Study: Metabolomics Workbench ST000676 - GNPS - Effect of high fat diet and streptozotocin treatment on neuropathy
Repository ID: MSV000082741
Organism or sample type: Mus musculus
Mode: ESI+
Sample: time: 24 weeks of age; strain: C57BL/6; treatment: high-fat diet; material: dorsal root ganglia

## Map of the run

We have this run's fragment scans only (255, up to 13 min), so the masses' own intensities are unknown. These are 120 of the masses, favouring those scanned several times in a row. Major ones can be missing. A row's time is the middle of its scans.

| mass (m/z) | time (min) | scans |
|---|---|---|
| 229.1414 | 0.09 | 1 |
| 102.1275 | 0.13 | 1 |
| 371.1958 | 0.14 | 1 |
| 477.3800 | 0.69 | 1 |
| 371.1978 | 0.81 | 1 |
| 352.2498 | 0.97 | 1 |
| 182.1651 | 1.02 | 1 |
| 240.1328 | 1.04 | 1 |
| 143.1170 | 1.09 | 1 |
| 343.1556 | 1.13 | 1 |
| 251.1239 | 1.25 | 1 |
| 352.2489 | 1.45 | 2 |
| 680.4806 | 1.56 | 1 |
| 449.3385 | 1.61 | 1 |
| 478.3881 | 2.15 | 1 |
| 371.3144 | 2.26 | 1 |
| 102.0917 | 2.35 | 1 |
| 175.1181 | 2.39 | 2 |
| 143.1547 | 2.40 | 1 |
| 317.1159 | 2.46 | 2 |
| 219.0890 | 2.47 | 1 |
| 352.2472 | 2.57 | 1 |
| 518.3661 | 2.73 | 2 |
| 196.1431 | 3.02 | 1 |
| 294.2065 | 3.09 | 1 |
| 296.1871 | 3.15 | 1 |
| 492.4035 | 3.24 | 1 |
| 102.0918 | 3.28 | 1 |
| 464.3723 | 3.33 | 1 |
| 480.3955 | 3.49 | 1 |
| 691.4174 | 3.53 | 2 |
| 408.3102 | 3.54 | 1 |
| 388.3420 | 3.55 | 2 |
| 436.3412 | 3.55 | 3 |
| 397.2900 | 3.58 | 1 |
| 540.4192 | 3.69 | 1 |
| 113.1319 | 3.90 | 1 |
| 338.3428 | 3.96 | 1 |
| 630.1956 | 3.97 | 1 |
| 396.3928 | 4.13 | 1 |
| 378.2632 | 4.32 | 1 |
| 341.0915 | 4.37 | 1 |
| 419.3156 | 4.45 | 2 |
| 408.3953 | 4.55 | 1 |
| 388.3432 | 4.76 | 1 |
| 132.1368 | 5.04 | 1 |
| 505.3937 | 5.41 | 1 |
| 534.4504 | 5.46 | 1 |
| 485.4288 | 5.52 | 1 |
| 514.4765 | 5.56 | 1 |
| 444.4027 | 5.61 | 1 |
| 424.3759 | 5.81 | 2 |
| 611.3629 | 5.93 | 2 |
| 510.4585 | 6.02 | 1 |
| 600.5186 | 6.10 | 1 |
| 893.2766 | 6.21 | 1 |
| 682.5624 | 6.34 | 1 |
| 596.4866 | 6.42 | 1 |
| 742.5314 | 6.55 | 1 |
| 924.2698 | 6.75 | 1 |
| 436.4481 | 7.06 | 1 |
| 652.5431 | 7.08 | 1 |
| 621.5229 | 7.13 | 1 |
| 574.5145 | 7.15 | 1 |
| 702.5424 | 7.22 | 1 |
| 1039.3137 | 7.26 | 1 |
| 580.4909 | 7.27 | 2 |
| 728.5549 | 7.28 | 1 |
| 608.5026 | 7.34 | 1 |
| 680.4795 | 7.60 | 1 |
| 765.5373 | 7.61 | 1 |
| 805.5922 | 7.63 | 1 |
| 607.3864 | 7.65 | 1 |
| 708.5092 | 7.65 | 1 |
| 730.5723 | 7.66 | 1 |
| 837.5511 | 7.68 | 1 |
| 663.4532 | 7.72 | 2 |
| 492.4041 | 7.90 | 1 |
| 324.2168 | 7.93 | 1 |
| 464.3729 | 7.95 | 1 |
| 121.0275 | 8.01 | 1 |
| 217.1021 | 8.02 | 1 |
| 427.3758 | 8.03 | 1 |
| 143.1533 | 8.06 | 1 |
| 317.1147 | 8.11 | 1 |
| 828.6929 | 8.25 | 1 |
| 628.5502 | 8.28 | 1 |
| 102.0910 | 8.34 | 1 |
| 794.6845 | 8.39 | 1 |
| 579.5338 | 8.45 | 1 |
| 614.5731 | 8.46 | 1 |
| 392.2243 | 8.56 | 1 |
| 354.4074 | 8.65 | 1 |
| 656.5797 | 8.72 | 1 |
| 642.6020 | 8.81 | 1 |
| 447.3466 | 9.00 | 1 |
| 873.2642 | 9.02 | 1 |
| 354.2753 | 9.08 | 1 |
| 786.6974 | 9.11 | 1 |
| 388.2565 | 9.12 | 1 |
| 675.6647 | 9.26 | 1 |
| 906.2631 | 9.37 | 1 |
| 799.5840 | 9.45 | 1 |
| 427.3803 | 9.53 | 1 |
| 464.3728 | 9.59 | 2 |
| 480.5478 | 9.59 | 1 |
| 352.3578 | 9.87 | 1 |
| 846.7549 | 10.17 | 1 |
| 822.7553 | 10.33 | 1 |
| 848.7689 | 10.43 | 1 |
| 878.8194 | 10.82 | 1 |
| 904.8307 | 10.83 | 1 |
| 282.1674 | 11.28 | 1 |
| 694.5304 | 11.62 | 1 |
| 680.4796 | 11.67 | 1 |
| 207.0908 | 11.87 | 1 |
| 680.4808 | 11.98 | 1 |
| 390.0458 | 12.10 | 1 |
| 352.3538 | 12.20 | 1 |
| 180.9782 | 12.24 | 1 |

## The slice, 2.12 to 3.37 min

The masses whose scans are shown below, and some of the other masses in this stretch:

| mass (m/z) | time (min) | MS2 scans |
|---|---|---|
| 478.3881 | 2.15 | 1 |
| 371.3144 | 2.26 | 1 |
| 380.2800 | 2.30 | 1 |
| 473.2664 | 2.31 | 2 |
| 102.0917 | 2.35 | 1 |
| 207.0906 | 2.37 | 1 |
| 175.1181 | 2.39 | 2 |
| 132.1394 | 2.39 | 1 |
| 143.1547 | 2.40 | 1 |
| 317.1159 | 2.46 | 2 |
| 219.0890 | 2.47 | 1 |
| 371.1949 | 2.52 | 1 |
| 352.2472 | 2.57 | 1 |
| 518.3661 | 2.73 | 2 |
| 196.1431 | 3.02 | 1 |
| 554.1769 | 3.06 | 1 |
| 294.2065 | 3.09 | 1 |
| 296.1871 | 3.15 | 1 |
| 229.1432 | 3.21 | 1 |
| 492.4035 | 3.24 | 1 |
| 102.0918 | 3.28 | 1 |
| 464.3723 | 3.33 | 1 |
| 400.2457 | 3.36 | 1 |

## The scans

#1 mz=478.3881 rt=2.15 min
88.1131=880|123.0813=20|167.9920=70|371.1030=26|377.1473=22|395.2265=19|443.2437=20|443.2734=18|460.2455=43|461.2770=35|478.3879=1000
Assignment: The ion is C29H52NO4+. A better scan would help confirm this.
Annotated peaks: 88.1131 = C5H14N+; 478.3879 = precursor

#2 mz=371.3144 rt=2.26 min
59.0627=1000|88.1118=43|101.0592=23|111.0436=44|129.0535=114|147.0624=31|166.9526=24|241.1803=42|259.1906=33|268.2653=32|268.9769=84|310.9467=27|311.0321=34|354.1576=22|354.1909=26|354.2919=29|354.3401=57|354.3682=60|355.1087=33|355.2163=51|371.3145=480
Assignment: Tentative composition C22H43O4+. A better scan would help confirm this.

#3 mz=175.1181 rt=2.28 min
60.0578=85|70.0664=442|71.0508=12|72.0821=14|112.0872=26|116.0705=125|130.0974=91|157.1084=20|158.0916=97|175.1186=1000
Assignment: Putatively Arginine (C6H14N4O2, [M+H]+): C(CCC(N)C(=O)O)NC(=N)N.
Annotated peaks: 70.0664 = C4H8N+; 72.0821 = C4H10N+; 112.0872 = C5H10N3+; 116.0705 = C5H10NO2+; 130.0974 = C5H12N3O+; 157.1084 = C6H13N4O+; 158.0916 = C6H12N3O2+; 175.1186 = precursor

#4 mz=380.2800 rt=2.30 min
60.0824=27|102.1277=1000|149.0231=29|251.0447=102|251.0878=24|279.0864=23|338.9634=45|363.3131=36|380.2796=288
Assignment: Low-mass fragments fit 102.1277 C6H16N+. Formula candidates: C22H38NO4+, score 0.22.

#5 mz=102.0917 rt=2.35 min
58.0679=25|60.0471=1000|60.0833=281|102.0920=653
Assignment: Tentative composition C5H12NO+.

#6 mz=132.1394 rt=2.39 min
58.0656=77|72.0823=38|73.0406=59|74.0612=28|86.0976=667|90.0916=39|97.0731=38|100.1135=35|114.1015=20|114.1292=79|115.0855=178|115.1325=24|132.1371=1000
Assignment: Likely formula C7H17NO ([M+H]+, ion C7H18NO+). Likely class: Organonitrogen compounds.
Annotated peaks: 58.0656 = C3H8N+; 72.0823 = C4H10N+; 74.0612 = C3H8NO+; 86.0976 = C5H12N+; 90.0916 = C4H12NO+; 100.1135 = C6H14N+; 132.1371 = precursor

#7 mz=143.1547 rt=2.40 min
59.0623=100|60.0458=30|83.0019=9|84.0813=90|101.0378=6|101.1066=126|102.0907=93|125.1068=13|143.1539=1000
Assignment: Likely formula C8H18N2 ([M+H]+, ion C8H19N2+).

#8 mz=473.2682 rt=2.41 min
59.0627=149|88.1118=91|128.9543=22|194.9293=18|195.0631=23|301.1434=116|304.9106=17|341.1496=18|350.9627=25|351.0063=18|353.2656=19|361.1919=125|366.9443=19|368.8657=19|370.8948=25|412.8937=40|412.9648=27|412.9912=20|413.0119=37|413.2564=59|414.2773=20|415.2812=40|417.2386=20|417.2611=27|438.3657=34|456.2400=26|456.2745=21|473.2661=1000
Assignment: Precursor loses NH3 to 456.2400. Low-mass fragments fit 88.1118 C5H14N+.

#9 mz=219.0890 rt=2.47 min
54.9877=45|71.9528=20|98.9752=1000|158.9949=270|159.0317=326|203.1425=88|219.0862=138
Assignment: Likely metal adduct ion.

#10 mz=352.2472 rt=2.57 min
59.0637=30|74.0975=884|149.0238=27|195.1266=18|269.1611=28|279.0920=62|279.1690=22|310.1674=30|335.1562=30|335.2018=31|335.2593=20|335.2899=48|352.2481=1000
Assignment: Tentative composition C20H34NO4+. A better scan would help confirm this.
Annotated peaks: 74.0975 = C4H12N+; 352.2481 = precursor

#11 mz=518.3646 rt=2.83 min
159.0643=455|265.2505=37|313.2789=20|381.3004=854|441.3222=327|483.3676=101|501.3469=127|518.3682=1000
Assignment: [M+NH4]+ of C27H48O8; a weak lead is 2,3-diacetyloxypropyl 12-acetyloxyoctadecanoate, CCCCCCC(CCCCCCCCCCC(=O)OCC(COC(C)=O)OC(C)=O)OC(C)=O or something close to it.
Annotated peaks: 159.0643 = C7H11O4+; 265.2505 = C18H33O+; 381.3004 = C23H41O4+; 441.3222 = C25H45O6+; 518.3682 = precursor
Ranked candidates for C27H48O8 [M+NH4]+: 2,3-diacetyloxypropyl 12-acetyloxyoctadecanoate, CCCCCCC(CCCCCCCCCCC(=O)OCC(COC(C)=O)OC(C)=O)OC(C)=O, p=0.39; 1,3-diacetyloxypropan-2-yl 12-acetyloxyoctadecanoate, CCCCCCC(CCCCCCCCCCC(=O)OC(COC(C)=O)COC(C)=O)OC(C)=O, p=0.07; 2,3-diacetyloxypropyl 10-acetyloxyoctadecanoate, CCCCCCCCC(CCCCCCCCC(=O)OCC(COC(C)=O)OC(C)=O)OC(C)=O, p=0.04; something else, p=0.50

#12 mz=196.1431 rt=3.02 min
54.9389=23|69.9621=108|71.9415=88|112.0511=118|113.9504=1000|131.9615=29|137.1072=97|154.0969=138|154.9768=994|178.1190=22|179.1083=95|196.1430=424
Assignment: Precursor loses C3H6 to 154.0969. Low-mass fragments fit 137.1072 C8H13N2+.

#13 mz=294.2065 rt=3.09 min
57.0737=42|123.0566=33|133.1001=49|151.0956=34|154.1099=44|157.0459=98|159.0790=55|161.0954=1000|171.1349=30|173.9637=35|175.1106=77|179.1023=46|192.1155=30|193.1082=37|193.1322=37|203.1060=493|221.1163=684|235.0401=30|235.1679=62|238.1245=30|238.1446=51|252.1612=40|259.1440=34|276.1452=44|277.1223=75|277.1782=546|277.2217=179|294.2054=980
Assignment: The ion is C17H28NO3+.
Annotated peaks: 133.1001 = C10H13+; 159.0790 = C11H11O+; 161.0954 = C11H13O+; 175.1106 = C12H15O+; 221.1163 = C13H17O3+; 235.1679 = C15H23O2+; 238.1446 = C13H20NO3+; 252.1612 = C14H22NO3+; 277.1782 = C17H25O3+; 294.2054 = precursor

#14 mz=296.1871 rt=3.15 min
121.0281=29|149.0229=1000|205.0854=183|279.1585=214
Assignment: [M+NH4]+ of C16H22O4; a weak lead is Dibutyl phthalate, CCCCOC(=O)c1ccccc1C(=O)OCCCC or something close to it. Likely class: Benzene and substituted derivatives.
Annotated peaks: 149.0229 = C8H5O3+; 279.1585 = C16H23O4+

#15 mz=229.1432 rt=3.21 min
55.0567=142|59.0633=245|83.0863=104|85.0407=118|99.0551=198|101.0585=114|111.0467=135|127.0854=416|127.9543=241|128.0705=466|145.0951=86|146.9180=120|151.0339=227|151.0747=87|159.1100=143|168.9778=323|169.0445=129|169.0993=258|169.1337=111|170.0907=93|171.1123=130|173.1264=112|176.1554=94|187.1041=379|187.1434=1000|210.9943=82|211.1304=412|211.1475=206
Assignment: Tentative composition C12H21O4+. This spectrum alone may not be enough to confirm it.

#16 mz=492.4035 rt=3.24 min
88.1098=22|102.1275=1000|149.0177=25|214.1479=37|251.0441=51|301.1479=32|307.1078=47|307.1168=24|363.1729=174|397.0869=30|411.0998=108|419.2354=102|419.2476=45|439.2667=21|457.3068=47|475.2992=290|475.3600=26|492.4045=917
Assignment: Tentative composition C30H54NO4+. A better scan would help confirm this.

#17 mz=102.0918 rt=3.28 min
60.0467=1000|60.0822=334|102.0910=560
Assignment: Tentative composition C5H12NO+.

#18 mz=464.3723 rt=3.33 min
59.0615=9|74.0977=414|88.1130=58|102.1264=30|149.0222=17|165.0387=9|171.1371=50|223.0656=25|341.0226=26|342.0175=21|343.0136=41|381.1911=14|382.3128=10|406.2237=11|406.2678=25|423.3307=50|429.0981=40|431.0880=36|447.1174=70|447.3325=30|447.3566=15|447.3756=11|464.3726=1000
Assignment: Tentative composition C28H50NO4+. Likely class: Steroids and steroid derivatives.
Annotated peaks: 74.0977 = C4H12N+; 88.1130 = C5H14N+; 102.1264 = C6H16N+; 149.0222 = C8H5O3+; 171.1371 = C10H19O2+; 464.3726 = precursor

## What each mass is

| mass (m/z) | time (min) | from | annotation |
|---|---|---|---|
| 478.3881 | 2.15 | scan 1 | probably C29H52NO4+ |
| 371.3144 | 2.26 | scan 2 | tentatively C22H43O4+ |
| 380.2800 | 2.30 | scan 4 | not assigned |
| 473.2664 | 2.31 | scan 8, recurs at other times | not assigned (perhaps background, or a peak's tail) |
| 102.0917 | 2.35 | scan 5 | tentatively C5H12NO+ |
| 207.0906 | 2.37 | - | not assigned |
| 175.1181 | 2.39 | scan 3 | putatively Arginine, C6H14N4O2 [M+H]+ |
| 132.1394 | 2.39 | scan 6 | probably C7H17NO [M+H]+ |
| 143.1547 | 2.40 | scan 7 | probably C8H18N2 [M+H]+ |
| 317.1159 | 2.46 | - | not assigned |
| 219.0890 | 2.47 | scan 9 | probably a metal adduct ion |
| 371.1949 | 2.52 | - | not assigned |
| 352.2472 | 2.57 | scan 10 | tentatively C20H34NO4+ |
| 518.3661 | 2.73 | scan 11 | tentatively 2,3-diacetyloxypropyl 12-acetyloxyoctadecanoate or an isomer, C27H48O8 [M+NH4]+ |
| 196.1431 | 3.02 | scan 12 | not assigned |
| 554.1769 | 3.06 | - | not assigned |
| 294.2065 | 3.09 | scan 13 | C17H28NO3+ |
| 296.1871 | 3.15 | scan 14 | tentatively Dibutyl phthalate or an isomer, C16H22O4 [M+NH4]+, usually a lab contaminant |
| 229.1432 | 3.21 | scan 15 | tentatively C12H21O4+ |
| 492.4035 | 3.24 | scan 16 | tentatively C30H54NO4+ |
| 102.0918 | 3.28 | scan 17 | tentatively C5H12NO+ |
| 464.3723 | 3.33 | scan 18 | tentatively C28H50NO4+ |
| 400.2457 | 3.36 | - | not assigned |